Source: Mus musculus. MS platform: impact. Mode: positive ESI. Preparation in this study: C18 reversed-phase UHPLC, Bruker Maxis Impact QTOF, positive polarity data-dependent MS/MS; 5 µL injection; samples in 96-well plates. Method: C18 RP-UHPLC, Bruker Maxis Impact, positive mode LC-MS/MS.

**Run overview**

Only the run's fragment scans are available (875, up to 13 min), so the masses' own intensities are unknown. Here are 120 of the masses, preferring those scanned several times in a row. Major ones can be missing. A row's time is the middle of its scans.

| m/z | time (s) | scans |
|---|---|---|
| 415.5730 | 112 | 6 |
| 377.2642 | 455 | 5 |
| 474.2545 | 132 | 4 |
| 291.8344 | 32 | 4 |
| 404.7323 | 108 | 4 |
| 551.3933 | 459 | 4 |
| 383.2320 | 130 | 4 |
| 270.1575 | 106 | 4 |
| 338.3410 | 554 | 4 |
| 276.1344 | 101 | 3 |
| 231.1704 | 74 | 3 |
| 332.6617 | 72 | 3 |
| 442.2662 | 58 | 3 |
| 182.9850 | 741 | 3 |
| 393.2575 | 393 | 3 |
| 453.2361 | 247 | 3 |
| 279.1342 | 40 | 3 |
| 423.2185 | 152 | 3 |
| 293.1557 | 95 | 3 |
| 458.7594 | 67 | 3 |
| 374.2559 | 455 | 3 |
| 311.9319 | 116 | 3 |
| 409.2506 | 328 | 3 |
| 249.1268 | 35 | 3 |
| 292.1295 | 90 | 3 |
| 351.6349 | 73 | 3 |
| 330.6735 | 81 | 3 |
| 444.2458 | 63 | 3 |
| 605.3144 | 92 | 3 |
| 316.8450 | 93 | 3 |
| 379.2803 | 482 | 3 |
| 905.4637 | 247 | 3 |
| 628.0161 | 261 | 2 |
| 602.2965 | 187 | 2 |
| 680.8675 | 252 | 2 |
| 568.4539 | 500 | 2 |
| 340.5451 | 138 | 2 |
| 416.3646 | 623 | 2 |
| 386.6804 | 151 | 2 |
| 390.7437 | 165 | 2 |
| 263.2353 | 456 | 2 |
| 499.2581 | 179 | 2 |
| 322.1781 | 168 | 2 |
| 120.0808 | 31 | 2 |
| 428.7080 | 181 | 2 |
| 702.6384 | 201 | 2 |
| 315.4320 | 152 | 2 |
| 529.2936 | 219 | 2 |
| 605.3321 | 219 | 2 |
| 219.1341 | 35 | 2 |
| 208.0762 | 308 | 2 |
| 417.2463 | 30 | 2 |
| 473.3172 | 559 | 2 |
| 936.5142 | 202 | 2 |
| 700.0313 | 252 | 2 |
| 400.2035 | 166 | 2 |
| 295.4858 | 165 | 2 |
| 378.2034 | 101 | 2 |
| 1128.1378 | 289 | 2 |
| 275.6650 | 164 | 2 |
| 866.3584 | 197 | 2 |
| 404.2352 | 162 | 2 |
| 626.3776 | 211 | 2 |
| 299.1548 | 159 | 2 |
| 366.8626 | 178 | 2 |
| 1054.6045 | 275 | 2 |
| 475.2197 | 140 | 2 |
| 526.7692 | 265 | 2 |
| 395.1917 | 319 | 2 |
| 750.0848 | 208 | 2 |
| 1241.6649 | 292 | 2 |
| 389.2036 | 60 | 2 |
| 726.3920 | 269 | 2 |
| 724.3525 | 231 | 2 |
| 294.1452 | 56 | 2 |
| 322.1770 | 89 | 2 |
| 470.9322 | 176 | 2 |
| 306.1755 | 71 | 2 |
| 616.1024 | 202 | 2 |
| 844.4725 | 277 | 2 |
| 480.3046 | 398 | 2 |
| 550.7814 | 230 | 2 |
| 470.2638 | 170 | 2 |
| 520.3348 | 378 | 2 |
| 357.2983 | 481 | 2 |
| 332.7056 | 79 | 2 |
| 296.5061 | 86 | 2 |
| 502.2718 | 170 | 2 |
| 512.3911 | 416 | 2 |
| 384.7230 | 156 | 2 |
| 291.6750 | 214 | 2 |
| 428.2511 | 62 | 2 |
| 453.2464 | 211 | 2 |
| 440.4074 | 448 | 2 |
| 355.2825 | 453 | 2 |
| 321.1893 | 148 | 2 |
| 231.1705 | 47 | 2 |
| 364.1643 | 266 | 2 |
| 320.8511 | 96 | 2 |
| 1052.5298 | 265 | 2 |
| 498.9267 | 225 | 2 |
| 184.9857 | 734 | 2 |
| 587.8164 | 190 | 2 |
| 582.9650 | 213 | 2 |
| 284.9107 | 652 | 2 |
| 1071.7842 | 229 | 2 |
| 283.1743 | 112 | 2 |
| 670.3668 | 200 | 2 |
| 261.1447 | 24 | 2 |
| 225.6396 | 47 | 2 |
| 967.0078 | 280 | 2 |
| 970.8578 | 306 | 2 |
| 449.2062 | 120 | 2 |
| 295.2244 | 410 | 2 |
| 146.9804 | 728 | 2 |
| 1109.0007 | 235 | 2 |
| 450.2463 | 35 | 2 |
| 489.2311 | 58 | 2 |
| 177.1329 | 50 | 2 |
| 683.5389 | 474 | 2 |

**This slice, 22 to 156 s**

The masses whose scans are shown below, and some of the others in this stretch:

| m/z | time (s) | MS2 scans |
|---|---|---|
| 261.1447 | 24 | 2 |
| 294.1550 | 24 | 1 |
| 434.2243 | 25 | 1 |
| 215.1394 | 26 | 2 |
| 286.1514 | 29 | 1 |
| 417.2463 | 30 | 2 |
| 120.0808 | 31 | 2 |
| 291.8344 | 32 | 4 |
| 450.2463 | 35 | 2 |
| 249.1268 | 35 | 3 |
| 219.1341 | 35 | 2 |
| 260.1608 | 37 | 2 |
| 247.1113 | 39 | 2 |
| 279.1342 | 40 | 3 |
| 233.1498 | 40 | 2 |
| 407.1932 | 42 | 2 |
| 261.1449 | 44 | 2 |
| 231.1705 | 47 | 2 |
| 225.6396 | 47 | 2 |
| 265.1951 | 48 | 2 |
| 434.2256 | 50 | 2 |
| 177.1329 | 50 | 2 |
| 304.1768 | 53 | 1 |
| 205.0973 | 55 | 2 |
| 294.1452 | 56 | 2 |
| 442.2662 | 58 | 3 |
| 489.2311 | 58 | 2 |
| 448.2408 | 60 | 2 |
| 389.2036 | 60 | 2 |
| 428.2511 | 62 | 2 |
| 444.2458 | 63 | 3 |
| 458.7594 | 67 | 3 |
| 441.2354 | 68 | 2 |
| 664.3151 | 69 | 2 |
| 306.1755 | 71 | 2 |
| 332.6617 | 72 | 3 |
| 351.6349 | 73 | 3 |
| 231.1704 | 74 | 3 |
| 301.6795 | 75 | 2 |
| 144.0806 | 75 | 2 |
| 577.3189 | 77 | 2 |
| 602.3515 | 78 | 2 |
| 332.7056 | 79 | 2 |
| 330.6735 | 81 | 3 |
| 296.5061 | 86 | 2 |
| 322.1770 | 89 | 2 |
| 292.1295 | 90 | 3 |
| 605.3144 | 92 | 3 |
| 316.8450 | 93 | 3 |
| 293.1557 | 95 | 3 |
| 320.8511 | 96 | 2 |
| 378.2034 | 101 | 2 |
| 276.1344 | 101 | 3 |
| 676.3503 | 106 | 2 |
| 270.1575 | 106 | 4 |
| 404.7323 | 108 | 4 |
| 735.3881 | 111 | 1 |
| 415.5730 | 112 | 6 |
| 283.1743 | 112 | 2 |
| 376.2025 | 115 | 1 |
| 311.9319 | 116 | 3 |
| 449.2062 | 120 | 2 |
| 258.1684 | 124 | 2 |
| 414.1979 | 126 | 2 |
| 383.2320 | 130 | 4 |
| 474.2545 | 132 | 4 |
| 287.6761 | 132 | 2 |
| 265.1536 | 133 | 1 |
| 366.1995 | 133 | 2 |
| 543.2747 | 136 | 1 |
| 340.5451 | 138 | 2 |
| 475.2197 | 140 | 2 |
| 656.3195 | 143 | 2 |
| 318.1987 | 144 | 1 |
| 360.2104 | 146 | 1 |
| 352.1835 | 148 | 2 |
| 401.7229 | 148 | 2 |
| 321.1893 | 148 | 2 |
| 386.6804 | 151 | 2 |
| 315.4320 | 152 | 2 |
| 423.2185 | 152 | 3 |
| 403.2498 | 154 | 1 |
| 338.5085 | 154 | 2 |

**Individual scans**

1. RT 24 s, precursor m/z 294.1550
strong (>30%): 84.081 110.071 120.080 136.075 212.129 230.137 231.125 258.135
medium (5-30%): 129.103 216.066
[M+H]+ of C12H23NO7; a weak lead is CC(C)CC(NC(C=O)C(O)C(O)C(O)CO)C(=O)O or something close to it.
Structure candidates for C12H23NO7 [M+H]+, most likely first: CC(C)CC(NC(C=O)C(O)C(O)C(O)CO)C(=O)O: 38% | CCC(C)C(NC(C=O)C(O)C(O)C(O)CO)C(=O)O (in silico): 5% | other: 57%
Fragment ions: m/z 258.135 C12H20NO5+ (2 H2O lost) | m/z 230.137 C11H20NO4+ (CH2O2 + H2O lost) | m/z 212.129 C11H18NO3+ | m/z 136.075 C8H10NO+ | m/z 84.081 C5H10N+

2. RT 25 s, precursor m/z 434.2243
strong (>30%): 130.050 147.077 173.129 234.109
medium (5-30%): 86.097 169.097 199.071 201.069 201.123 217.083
Ion C17H32N5O8+, likely [M+H]+ of C17H31N5O8; structure open. Likely class: Polypeptides. This scan alone may not settle the call.
Structure candidates for C17H31N5O8 [M+H]+, most likely first: CCC(C)C(NC(=O)C(N)CO)C(=O)NC(CO)C(=O)NC(CCC(N)=O)C(=O)O (in silico): 6% | CC(C)CC(NC(=O)C(N)CO)C(=O)NC(CO)C(=O)NC(CCC(N)=O)C(=O)O (in silico): 5% | other: 89%
Fragment ions: m/z 234.109 C8H16N3O5+ | m/z 217.083 C8H13N2O5+ | m/z 201.123 C9H17N2O3+ | m/z 199.071 C8H11N2O4+ | m/z 173.129 C8H17N2O2+ | m/z 169.097 C8H13N2O2+ | m/z 147.077 C5H11N2O3+ | m/z 130.050 C5H8NO3+ | m/z 86.097 C5H12N+

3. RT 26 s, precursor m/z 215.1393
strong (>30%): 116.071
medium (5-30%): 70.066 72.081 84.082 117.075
[M+H]+ of C10H18N2O3; probably Valylproline, CC(C)C(N)C(=O)N1CCCC1C(=O)O or a near isomer. Likely class: Carboxylic acids and derivatives.
Fragment ions: m/z 116.071 C5H10NO2+ (C5H9NO lost) | m/z 84.082 C5H10N+ | m/z 72.081 C4H10N+ | m/z 70.066 C4H8N+

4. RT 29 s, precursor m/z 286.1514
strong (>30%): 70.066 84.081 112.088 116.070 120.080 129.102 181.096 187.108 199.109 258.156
Tentative composition C11H20N5O4+. Likely class: Carboxylic acids and derivatives. This scan alone may not settle the call.
Structure candidates for C11H19N5O4 [M+H]+, most likely first: cyclo(L-arginyl-glutamyl), N=C(N)NCCCC1NC(=O)C(CCC(=O)O)NC1=O: 21% | other: 79%
Fragment ions: m/z 258.156 C10H20N5O3+ (CO lost) | m/z 199.109 C9H15N2O3+ (C2H5N3O lost) | m/z 187.108 C8H15N2O3+ (C3H5N3O lost) | m/z 181.096 C9H13N2O2+ | m/z 116.070 C5H10NO2+ | m/z 84.081 C5H10N+ | m/z 70.066 C4H8N+

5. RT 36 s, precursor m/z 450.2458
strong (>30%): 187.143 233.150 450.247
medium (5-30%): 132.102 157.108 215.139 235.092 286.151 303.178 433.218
[M+H]+ of C20H31N7O5; probably Arg-Gln-Phe, NC(=O)CCC(NC(=O)C(N)CCCN=C(N)N)C(=O)NC(Cc1ccccc1)C(=O)O or a near isomer. Likely class: Polypeptides. This scan alone may not settle the call.
Fragment ions: m/z 450.247 C20H32N7O5+ precursor | m/z 433.218 C20H29N6O5+ (NH3 lost) | m/z 235.092 C9H11N6O2+ | m/z 215.139 C10H19N2O3+ | m/z 187.143 C9H19N2O2+ | m/z 157.108 C6H13N4O+ | m/z 132.102 C6H14NO2+

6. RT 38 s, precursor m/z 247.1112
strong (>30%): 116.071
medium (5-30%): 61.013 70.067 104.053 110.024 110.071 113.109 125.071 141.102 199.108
[M+H]+ of C10H18N2O3S; probably Methionylproline, CSCCC(N)C(=O)N1CCCC1C(=O)O or a near isomer. Likely class: Carboxylic acids and derivatives.
Fragment ions: m/z 199.108 C9H15N2O3+ (CH4S lost) | m/z 141.102 C7H13N2O+ | m/z 125.071 C6H9N2O+ | m/z 116.071 C5H10NO2+ | m/z 113.109 C6H13N2+ | m/z 110.024 C5H4NO2+ | m/z 104.053 C4H10NS+

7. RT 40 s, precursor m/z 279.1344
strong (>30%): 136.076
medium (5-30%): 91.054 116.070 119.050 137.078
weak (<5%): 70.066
[M+H]+ of C14H18N2O4; probably tyrosyl-proline, NC(Cc1ccc(O)cc1)C(=O)N1CCCC1C(=O)O or a near isomer. Likely class: Carboxylic acids and derivatives.
Fragment ions: m/z 136.076 C8H10NO+ | m/z 119.050 C8H7O+ | m/z 116.070 C5H10NO2+ | m/z 91.054 C7H7+

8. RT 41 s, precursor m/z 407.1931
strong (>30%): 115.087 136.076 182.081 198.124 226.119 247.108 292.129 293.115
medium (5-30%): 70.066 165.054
[M+H]+ of C19H26N4O6; probably Pro-Gln-Tyr, NC(=O)CCC(NC(=O)C1CCCN1)C(=O)NC(Cc1ccc(O)cc1)C(=O)O or a near isomer. Likely class: Polypeptides.
Fragment ions: m/z 293.115 C14H17N2O5+ | m/z 292.129 C14H18N3O4+ | m/z 247.108 C13H15N2O3+ | m/z 226.119 C10H16N3O3+ | m/z 198.124 C9H16N3O2+ | m/z 182.081 C9H12NO3+ | m/z 165.054 C9H9O3+ | m/z 136.076 C8H10NO+ | m/z 115.087 C5H11N2O+ | m/z 70.066 C4H8N+

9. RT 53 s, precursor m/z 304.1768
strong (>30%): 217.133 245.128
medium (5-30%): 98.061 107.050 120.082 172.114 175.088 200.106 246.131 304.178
[M+H]+ of C15H21N5O2; probably N=C(N)NCCCC1NC(=O)C(Cc2ccccc2)NC1=O or a near isomer. Likely class: Carboxylic acids and derivatives.
Fragment ions: m/z 304.178 C15H22N5O2+ precursor | m/z 245.128 C14H17N2O2+ (CH5N3 lost) | m/z 217.133 C13H17N2O+ (C2H5N3O lost) | m/z 200.106 C13H14NO+ | m/z 175.088 C10H11N2O+ | m/z 107.050 C7H7O+ | m/z 98.061 C5H8NO+

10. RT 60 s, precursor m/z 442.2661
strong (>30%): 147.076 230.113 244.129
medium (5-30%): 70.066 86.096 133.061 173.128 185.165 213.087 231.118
Ion C20H36N5O6+, likely [M+H]+ of C20H35N5O6; structure open.
Structure candidates for C20H35N5O6 [M+H]+, most likely first: CCC(C)C(N)C(=O)NC(C(=O)N1CCCC1C(=O)NC(CC(N)=O)C(=O)O)C(C)C (in silico): 6% | CC(C)CC(N)C(=O)NC(C(=O)N1CCCC1C(=O)NC(CC(N)=O)C(=O)O)C(C)C (in silico): 4% | other: 90%
Fragment ions: m/z 244.129 C10H18N3O4+ | m/z 230.113 C9H16N3O4+ | m/z 213.087 C9H13N2O4+ | m/z 185.165 C10H21N2O+ | m/z 173.128 C8H17N2O2+ | m/z 147.076 C5H11N2O3+ | m/z 133.061 C4H9N2O3+ | m/z 86.096 C5H12N+ | m/z 70.066 C4H8N+

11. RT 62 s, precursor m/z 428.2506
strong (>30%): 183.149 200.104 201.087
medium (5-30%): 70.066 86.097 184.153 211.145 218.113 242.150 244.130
[M+H]+ of C19H33N5O6; a weak lead is CC(C)CC(NC(=O)C1CCCN1)C(=O)NC(CCC(N)=O)C(=O)NC(C)C(=O)O or something close to it. Likely class: Polypeptides.
Structure candidates for C19H33N5O6 [M+H]+, most likely first: CC(C)CC(NC(=O)C1CCCN1)C(=O)NC(CCC(N)=O)C(=O)NC(C)C(=O)O: 32% | CCC(C)C(NC(=O)C1CCCN1)C(=O)NC(CCC(N)=O)C(=O)NC(C)C(=O)O: 25% | other: 43%
Fragment ions: m/z 244.130 C10H18N3O4+ | m/z 242.150 C11H20N3O3+ | m/z 218.113 C8H16N3O4+ | m/z 211.145 C11H19N2O2+ | m/z 201.087 C8H13N2O4+ | m/z 200.104 C8H14N3O3+ | m/z 183.149 C10H19N2O+ | m/z 86.097 C5H12N+ | m/z 70.066 C4H8N+

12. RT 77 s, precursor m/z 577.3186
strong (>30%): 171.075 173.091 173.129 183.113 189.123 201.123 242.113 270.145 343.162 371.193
[M+H]+ of C24H44N6O10; probably CC(NC(=O)C(NC(=O)C(CO)NC(=O)C(NC(=O)C(N)C(C)C)C(C)O)C(C)O)C(=O)NC(C(=O)O)C(C)C or a near isomer. Likely class: Carboxylic acids and derivatives.
Fragment ions: m/z 242.113 C10H16N3O4+ | m/z 201.123 C9H17N2O3+ | m/z 189.123 C8H17N2O3+ | m/z 183.113 C9H15N2O2+ | m/z 173.129 C8H17N2O2+ | m/z 173.091 C7H13N2O3+ | m/z 171.075 C7H11N2O3+

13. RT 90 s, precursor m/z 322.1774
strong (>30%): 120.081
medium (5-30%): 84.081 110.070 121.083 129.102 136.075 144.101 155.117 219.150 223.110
Ion C16H24N3O4+, likely [M+H]+ of C16H23N3O4; structure open.
Structure candidates for C16H23N3O4 [M+H]+, most likely first: Val-Phe-Gly, CC(C)C(N)C(=O)NC(Cc1ccccc1)C(=O)NCC(=O)O: 23% | Val-Gly-Phe, CC(C)C(N)C(=O)NCC(=O)NC(Cc1ccccc1)C(=O)O: 12% | Phe-Gly-Val, CC(C)C(NC(=O)CNC(=O)C(N)Cc1ccccc1)C(=O)O: 8% | Phe-Val-Gly, CC(C)C(NC(=O)C(N)Cc1ccccc1)C(=O)NCC(=O)O: 4% | other: 53%
Fragment ions: m/z 219.150 C13H19N2O+ | m/z 155.117 C8H15N2O+ | m/z 144.101 C7H14NO2+ | m/z 136.075 C8H10NO+ | m/z 110.070 C5H8N3+ | m/z 84.081 C5H10N+

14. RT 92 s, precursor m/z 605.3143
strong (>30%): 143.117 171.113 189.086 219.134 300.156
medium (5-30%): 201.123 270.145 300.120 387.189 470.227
Ion C25H45N6O11+, likely [M+H]+ of C25H44N6O11; structure open.
Fragment ions: m/z 470.227 C20H32N5O8+ | m/z 201.123 C9H17N2O3+ | m/z 171.113 C8H15N2O2+ | m/z 143.117 C7H15N2O+

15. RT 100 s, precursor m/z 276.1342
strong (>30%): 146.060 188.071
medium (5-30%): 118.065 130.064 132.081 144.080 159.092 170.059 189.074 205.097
[M+H]+ of C14H17N3O3; probably Alanyl-tryptophan, CC(N)C(=O)NC(Cc1c[nH]c2ccccc12)C(=O)O or a near isomer. Likely class: Carboxylic acids and derivatives.
Fragment ions: m/z 205.097 C11H13N2O2+ (C3H5NO lost) | m/z 188.071 C11H10NO2+ (C3H8N2O lost) | m/z 170.059 C11H8NO+ | m/z 159.092 C10H11N2+ | m/z 146.060 C9H8NO+ | m/z 144.080 C10H10N+ | m/z 132.081 C9H10N+ | m/z 130.064 C9H8N+ | m/z 118.065 C8H8N+

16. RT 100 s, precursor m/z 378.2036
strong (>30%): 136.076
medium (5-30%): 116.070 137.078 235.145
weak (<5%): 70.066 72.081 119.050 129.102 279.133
[M+H]+ of C19H27N3O5; probably Tyr-Val-Pro, CC(C)C(NC(=O)C(N)Cc1ccc(O)cc1)C(=O)N1CCCC1C(=O)O or a near isomer. Likely class: Carboxylic acids and derivatives.
Fragment ions: m/z 279.133 C14H19N2O4+ (C5H9NO lost) | m/z 136.076 C8H10NO+ | m/z 116.070 C5H10NO2+

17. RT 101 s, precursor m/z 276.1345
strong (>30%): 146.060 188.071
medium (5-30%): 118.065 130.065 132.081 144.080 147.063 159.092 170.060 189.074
[M+H]+ of C14H17N3O3; probably Alanyl-tryptophan, CC(N)C(=O)NC(Cc1c[nH]c2ccccc12)C(=O)O or a near isomer. Likely class: Carboxylic acids and derivatives.
Fragment ions: m/z 188.071 C11H10NO2+ (C3H8N2O lost) | m/z 170.060 C11H8NO+ | m/z 159.092 C10H11N2+ | m/z 146.060 C9H8NO+ | m/z 144.080 C10H10N+ | m/z 132.081 C9H10N+ | m/z 130.065 C9H8N+ | m/z 118.065 C8H8N+

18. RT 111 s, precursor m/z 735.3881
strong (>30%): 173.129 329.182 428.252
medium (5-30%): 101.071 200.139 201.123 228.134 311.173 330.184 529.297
Tentative composition C30H55N8O13+.
Fragment ions: m/z 228.134 C10H18N3O3+ | m/z 201.123 C9H17N2O3+ | m/z 200.139 C9H18N3O2+ | m/z 173.129 C8H17N2O2+ | m/z 101.071 C4H9N2O+

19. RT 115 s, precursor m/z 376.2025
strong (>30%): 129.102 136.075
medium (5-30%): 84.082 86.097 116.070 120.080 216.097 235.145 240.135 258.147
Tentative composition C16H30N3O7+. This scan alone may not settle the call.
Fragment ions: m/z 258.147 C11H20N3O4+ | m/z 240.135 C11H18N3O3+ | m/z 235.145 C13H19N2O2+ | m/z 216.097 C8H14N3O4+ | m/z 136.075 C8H10NO+ | m/z 116.070 C5H10NO2+ | m/z 86.097 C5H12N+ | m/z 84.082 C5H10N+

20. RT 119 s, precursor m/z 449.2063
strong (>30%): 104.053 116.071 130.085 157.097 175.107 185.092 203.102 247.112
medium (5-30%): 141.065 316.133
[M+H]+ of C18H32N4O7S; a weak lead is CSCCC(NC(=O)C(NC(=O)C(N)C(C)O)C(C)O)C(=O)N1CCCC1C(=O)O or something close to it. Likely class: Carboxylic acids and derivatives.
Fragment ions: m/z 316.133 C13H22N3O4S+ | m/z 203.102 C8H15N2O4+ | m/z 185.092 C8H13N2O3+ | m/z 175.107 C7H15N2O3+ | m/z 157.097 C7H13N2O2+ | m/z 141.065 C6H9N2O2+ | m/z 130.085 C6H12NO2+ | m/z 116.071 C5H10NO2+ | m/z 104.053 C4H10NS+

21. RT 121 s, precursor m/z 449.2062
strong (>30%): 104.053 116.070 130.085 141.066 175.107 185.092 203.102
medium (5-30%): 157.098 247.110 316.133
[M+H]+ of C18H32N4O7S; a weak lead is CSCCC(NC(=O)C(NC(=O)C(N)C(C)O)C(C)O)C(=O)N1CCCC1C(=O)O or something close to it. Likely class: Carboxylic acids and derivatives.
Fragment ions: m/z 316.133 C13H22N3O4S+ | m/z 247.110 C10H19N2O3S+ | m/z 203.102 C8H15N2O4+ | m/z 185.092 C8H13N2O3+ | m/z 175.107 C7H15N2O3+ | m/z 157.098 C7H13N2O2+ | m/z 141.066 C6H9N2O2+ | m/z 130.085 C6H12NO2+ | m/z 116.070 C5H10NO2+ | m/z 104.053 C4H10NS+

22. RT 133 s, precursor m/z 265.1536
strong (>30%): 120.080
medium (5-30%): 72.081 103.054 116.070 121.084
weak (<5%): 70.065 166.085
Ion C14H21N2O3+, likely [M+H]+ of C14H20N2O3; structure open. Likely class: Carboxylic acids and derivatives.
Structure candidates for C14H20N2O3 [M+H]+, most likely first: Valylphenylalanine, CC(C)C(N)C(=O)NC(Cc1ccccc1)C(=O)O: 10% | other: 90%
Fragment ions: m/z 116.070 C5H10NO2+ | m/z 103.054 C8H7+ | m/z 72.081 C4H10N+ | m/z 70.065 C4H8N+

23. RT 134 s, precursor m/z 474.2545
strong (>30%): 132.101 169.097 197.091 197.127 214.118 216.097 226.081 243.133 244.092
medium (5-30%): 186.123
Ion C20H36N5O8+, likely [M+H]+ of C20H35N5O8; structure open. This scan alone may not settle the call.
Structure candidates for C20H35N5O8 [M+H]+, most likely first: CC(C)CC(NC(=O)C(CCC(=O)O)NC(=O)C(CC(N)=O)NC(=O)C(N)C(C)C)C(=O)O (in silico): 10% | CCC(C)C(NC(=O)C(CCC(=O)O)NC(=O)C(CC(N)=O)NC(=O)C(N)C(C)C)C(=O)O (in silico): 4% | other: 86%
Fragment ions: m/z 244.092 C9H14N3O5+ | m/z 243.133 C11H19N2O4+ | m/z 226.081 C9H12N3O4+ | m/z 216.097 C8H14N3O4+ | m/z 214.118 C9H16N3O3+ | m/z 197.127 C10H17N2O2+ | m/z 197.091 C9H13N2O3+ | m/z 186.123 C8H16N3O2+ | m/z 169.097 C8H13N2O2+ | m/z 132.101 C6H14NO2+

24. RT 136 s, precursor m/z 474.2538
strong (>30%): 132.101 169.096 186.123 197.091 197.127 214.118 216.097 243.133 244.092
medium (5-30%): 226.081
Ion C20H36N5O8+, likely [M+H]+ of C20H35N5O8; structure open. This scan alone may not settle the call.
Structure candidates for C20H35N5O8 [M+H]+, most likely first: CC(C)CC(NC(=O)C(CCC(=O)O)NC(=O)C(CC(N)=O)NC(=O)C(N)C(C)C)C(=O)O (in silico): 10% | CCC(C)C(NC(=O)C(CCC(=O)O)NC(=O)C(CC(N)=O)NC(=O)C(N)C(C)C)C(=O)O (in silico): 4% | other: 86%
Fragment ions: m/z 244.092 C9H14N3O5+ | m/z 243.133 C11H19N2O4+ | m/z 226.081 C9H12N3O4+ | m/z 216.097 C8H14N3O4+ | m/z 214.118 C9H16N3O3+ | m/z 197.127 C10H17N2O2+ | m/z 197.091 C9H13N2O3+ | m/z 186.123 C8H16N3O2+ | m/z 169.096 C8H13N2O2+ | m/z 132.101 C6H14NO2+

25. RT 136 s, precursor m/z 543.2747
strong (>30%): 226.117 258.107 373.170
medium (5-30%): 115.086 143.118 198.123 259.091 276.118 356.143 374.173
Ion C23H39N6O9+, likely [M+H]+ of C23H38N6O9; structure open.
Fragment ions: m/z 276.118 C10H18N3O6+ | m/z 258.107 C10H16N3O5+ | m/z 226.117 C10H16N3O3+ | m/z 198.123 C9H16N3O2+ | m/z 143.118 C7H15N2O+ | m/z 115.086 C5H11N2O+

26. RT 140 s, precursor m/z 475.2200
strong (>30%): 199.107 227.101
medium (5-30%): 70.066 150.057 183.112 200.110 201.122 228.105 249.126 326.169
Ion C20H35N4O7S+, likely [M+H]+ of C20H34N4O7S; structure open. Likely class: Polypeptides. This scan alone may not settle the call.
Structure candidates for C20H34N4O7S [M+H]+, most likely first: CSCCC(NC(=O)C(NC(=O)C(CCC(=O)O)NC(=O)C1CCCN1)C(C)C)C(=O)O (in silico): 20% | other: 80%
Fragment ions: m/z 227.101 C10H15N2O4+ | m/z 201.122 C9H17N2O3+ | m/z 199.107 C9H15N2O3+ | m/z 183.112 C9H15N2O2+ | m/z 150.057 C5H12NO2S+ | m/z 70.066 C4H8N+

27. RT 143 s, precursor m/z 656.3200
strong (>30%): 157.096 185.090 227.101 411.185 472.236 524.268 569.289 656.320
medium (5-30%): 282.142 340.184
[M+H]+ of C28H45N7O11; a weak lead is CCC(C)C(NC(=O)C(CCC(=O)O)NC(=O)C1CCCN1C(=O)C1CCCN1C(=O)C(N)CO)C(=O)NC(CC(N)=O)C(=O)O or something close to it. Likely class: Polypeptides.
Structure candidates for C28H45N7O11 [M+H]+, most likely first: CCC(C)C(NC(=O)C(CCC(=O)O)NC(=O)C1CCCN1C(=O)C1CCCN1C(=O)C(N)CO)C(=O)NC(CC(N)=O)C(=O)O: 28% | other: 72%
Fragment ions: m/z 656.320 C28H46N7O11+ precursor | m/z 569.289 C25H41N6O9+ (C3H5NO2 lost) | m/z 157.096 C7H13N2O2+

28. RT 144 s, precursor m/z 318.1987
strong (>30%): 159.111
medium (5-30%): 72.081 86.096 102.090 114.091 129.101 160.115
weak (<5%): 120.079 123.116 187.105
Tentative composition C14H28N3O5+. This scan alone may not settle the call.
Fragment ions: m/z 159.111 C7H15N2O2+ | m/z 123.116 C9H15+ | m/z 114.091 C6H12NO+ | m/z 102.090 C5H12NO+ | m/z 86.096 C5H12N+ | m/z 72.081 C4H10N+

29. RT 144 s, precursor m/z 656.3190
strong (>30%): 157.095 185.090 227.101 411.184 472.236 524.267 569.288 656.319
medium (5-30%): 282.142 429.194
[M+H]+ of C28H45N7O11; a weak lead is CCC(C)C(NC(=O)C(CCC(=O)O)NC(=O)C1CCCN1C(=O)C1CCCN1C(=O)C(N)CO)C(=O)NC(CC(N)=O)C(=O)O or something close to it. Likely class: Polypeptides.
Structure candidates for C28H45N7O11 [M+H]+, most likely first: CCC(C)C(NC(=O)C(CCC(=O)O)NC(=O)C1CCCN1C(=O)C1CCCN1C(=O)C(N)CO)C(=O)NC(CC(N)=O)C(=O)O: 28% | other: 72%
Fragment ions: m/z 656.319 C28H46N7O11+ precursor | m/z 569.288 C25H41N6O9+ (C3H5NO2 lost)

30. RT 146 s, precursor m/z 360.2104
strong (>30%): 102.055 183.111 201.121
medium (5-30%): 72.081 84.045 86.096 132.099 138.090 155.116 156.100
Tentative composition C16H30N3O6+. This scan alone may not settle the call.
Fragment ions: m/z 201.121 C9H17N2O3+ | m/z 183.111 C9H15N2O2+ | m/z 156.100 C8H14NO2+ | m/z 155.116 C8H15N2O+ | m/z 138.090 C8H12NO+ | m/z 102.055 C4H8NO2+ | m/z 86.096 C5H12N+ | m/z 84.045 C4H6NO+ | m/z 72.081 C4H10N+

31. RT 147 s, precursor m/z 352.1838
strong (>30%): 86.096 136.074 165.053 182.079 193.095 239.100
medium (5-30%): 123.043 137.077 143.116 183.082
[M+H]+ of C17H25N3O5; a weak lead is Leu-Gly-Tyr, CC(C)CC(N)C(=O)NCC(=O)NC(Cc1ccc(O)cc1)C(=O)O or something close to it. Likely class: Polypeptides.
Fragment ions: m/z 239.100 C11H15N2O4+ | m/z 193.095 C10H13N2O2+ | m/z 182.079 C9H12NO3+ | m/z 143.116 C7H15N2O+ | m/z 136.074 C8H10NO+ | m/z 123.043 C7H7O2+ | m/z 86.096 C5H12N+

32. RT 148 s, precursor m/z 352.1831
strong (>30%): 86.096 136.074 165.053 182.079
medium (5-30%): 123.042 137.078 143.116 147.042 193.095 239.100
[M+H]+ of C17H25N3O5; a weak lead is Leu-Gly-Tyr, CC(C)CC(N)C(=O)NCC(=O)NC(Cc1ccc(O)cc1)C(=O)O or something close to it. Likely class: Polypeptides.
Fragment ions: m/z 239.100 C11H15N2O4+ | m/z 193.095 C10H13N2O2+ | m/z 182.079 C9H12NO3+ | m/z 143.116 C7H15N2O+ | m/z 136.074 C8H10NO+ | m/z 86.096 C5H12N+

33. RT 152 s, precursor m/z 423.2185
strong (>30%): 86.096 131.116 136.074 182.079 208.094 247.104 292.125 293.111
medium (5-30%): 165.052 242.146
[M+H]+ of C20H30N4O6; a weak lead is Leu-Gln-Tyr, CC(C)CC(N)C(=O)NC(CCC(N)=O)C(=O)NC(Cc1ccc(O)cc1)C(=O)O or something close to it. Likely class: Polypeptides.
Structure candidates for C20H30N4O6 [M+H]+, most likely first: Leu-Gln-Tyr, CC(C)CC(N)C(=O)NC(CCC(N)=O)C(=O)NC(Cc1ccc(O)cc1)C(=O)O: 41% | Ile-Gln-Tyr, CCC(C)C(N)C(=O)NC(CCC(N)=O)C(=O)NC(Cc1ccc(O)cc1)C(=O)O: 16% | other: 43%
Fragment ions: m/z 293.111 C14H17N2O5+ | m/z 292.125 C14H18N3O4+ | m/z 242.146 C11H20N3O3+ | m/z 131.116 C6H15N2O+ | m/z 86.096 C5H12N+

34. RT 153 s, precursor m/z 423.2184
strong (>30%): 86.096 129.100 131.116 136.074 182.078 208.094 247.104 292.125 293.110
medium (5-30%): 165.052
Tentative composition C20H31N4O6+. This scan alone may not settle the call.
Fragment ions: m/z 293.110 C14H17N2O5+ | m/z 292.125 C14H18N3O4+ | m/z 131.116 C6H15N2O+ | m/z 86.096 C5H12N+

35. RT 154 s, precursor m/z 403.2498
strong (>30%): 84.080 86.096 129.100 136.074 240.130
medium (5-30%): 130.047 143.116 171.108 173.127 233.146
Ion C18H35N4O6+, likely [M+H]+ of C18H34N4O6; structure open. This scan alone may not settle the call.
Fragment ions: m/z 233.146 C10H21N2O4+ | m/z 173.127 C8H17N2O2+ | m/z 143.116 C7H15N2O+ | m/z 86.096 C5H12N+ | m/z 84.080 C5H10N+

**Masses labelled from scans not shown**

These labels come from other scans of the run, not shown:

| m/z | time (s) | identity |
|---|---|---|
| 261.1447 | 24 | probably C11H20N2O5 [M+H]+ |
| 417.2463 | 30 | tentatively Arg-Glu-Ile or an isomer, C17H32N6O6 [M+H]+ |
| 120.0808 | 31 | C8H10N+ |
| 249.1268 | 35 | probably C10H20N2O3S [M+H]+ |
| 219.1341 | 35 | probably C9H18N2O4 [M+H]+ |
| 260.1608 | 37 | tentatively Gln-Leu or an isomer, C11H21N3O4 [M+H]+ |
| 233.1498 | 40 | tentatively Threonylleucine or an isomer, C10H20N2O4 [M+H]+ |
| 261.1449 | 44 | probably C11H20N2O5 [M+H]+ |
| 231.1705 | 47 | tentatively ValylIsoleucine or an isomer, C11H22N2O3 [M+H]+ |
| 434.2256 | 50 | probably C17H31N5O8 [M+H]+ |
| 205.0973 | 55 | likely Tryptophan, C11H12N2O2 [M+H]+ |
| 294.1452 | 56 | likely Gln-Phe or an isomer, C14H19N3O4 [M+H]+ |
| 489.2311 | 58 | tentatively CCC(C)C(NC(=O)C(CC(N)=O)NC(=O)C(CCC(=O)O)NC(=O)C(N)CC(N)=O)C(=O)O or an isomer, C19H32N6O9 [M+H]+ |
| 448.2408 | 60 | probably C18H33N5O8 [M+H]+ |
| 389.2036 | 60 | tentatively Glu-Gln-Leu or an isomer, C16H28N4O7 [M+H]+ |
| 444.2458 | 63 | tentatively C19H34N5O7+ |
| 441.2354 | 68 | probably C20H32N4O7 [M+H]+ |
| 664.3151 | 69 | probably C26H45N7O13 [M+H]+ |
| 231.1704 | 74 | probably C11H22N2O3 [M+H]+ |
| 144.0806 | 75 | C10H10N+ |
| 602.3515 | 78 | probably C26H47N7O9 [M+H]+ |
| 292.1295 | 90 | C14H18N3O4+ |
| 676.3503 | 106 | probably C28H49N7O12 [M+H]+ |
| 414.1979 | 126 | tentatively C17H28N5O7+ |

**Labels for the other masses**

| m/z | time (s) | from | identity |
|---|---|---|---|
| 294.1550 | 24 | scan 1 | tentatively CC(C)CC(NC(C=O)C(O)C(O)C(O)CO)C(=O)O or an isomer, C12H23NO7 [M+H]+ |
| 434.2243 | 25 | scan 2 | probably C17H31N5O8 [M+H]+ |
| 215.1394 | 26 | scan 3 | likely Valylproline or an isomer, C10H18N2O3 [M+H]+ |
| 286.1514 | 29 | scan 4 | tentatively C11H20N5O4+ |
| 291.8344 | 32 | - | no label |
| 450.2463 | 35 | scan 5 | likely Arg-Gln-Phe or an isomer, C20H31N7O5 [M+H]+ |
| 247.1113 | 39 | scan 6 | likely Methionylproline or an isomer, C10H18N2O3S [M+H]+ |
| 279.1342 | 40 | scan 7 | likely tyrosyl-proline or an isomer, C14H18N2O4 [M+H]+ |
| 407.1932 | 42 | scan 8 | likely Pro-Gln-Tyr or an isomer, C19H26N4O6 [M+H]+ |
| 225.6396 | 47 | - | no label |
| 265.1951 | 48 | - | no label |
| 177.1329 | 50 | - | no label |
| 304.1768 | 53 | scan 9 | likely N=C(N)NCCCC1NC(=O)C(Cc2ccccc2)NC1=O or an isomer, C15H21N5O2 [M+H]+ |
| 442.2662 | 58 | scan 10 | probably C20H35N5O6 [M+H]+ |
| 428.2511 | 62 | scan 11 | tentatively CC(C)CC(NC(=O)C1CCCN1)C(=O)NC(CCC(N)=O)C(=O)NC(C)C(=O)O or an isomer, C19H33N5O6 [M+H]+ |
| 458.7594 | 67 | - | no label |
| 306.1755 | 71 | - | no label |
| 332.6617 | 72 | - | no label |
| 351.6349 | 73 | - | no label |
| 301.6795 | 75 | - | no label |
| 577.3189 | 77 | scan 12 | likely CC(NC(=O)C(NC(=O)C(CO)NC(=O)C(NC(=O)C(N)C(C)C)C(C)O)C(C)O)C(=O)NC(C(=O)O)C(C)C or an isomer, C24H44N6O10 [M+H]+ |
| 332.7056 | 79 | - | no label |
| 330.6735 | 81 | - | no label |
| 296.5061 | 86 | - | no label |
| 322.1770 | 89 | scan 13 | probably C16H23N3O4 [M+H]+ |
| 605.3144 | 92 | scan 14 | probably C25H44N6O11 [M+H]+ |
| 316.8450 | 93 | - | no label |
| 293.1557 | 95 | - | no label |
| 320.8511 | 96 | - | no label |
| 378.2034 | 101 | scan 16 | likely Tyr-Val-Pro or an isomer, C19H27N3O5 [M+H]+ |
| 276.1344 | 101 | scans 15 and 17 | likely Alanyl-tryptophan or an isomer, C14H17N3O3 [M+H]+ |
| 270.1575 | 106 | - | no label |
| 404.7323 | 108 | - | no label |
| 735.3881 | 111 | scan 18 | tentatively C30H55N8O13+ |
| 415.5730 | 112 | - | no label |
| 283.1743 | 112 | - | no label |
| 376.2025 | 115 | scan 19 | tentatively C16H30N3O7+ |
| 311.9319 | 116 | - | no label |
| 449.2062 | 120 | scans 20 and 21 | tentatively CSCCC(NC(=O)C(NC(=O)C(N)C(C)O)C(C)O)C(=O)N1CCCC1C(=O)O or an isomer, C18H32N4O7S [M+H]+ |
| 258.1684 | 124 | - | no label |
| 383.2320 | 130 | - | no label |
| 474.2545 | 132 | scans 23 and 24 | probably C20H35N5O8 [M+H]+ |
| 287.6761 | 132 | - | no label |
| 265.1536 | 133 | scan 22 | probably C14H20N2O3 [M+H]+ |
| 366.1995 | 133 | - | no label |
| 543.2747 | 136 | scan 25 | probably C23H38N6O9 [M+H]+ |
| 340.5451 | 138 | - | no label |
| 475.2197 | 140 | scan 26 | probably C20H34N4O7S [M+H]+ |
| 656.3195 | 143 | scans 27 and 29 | tentatively CCC(C)C(NC(=O)C(CCC(=O)O)NC(=O)C1CCCN1C(=O)C1CCCN1C(=O)C(N)CO)C(=O)NC(CC(N)=O)C(=O)O or an isomer, C28H45N7O11 [M+H]+ |
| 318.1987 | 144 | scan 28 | tentatively C14H28N3O5+ |
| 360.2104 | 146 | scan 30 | tentatively C16H30N3O6+ |
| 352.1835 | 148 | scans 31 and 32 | tentatively Leu-Gly-Tyr or an isomer, C17H25N3O5 [M+H]+ |
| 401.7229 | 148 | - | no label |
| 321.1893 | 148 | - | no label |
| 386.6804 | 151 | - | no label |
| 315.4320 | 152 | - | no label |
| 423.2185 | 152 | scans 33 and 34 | tentatively Leu-Gln-Tyr or an isomer, C20H30N4O6 [M+H]+ |
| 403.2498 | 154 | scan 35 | probably C18H34N4O6 [M+H]+ |
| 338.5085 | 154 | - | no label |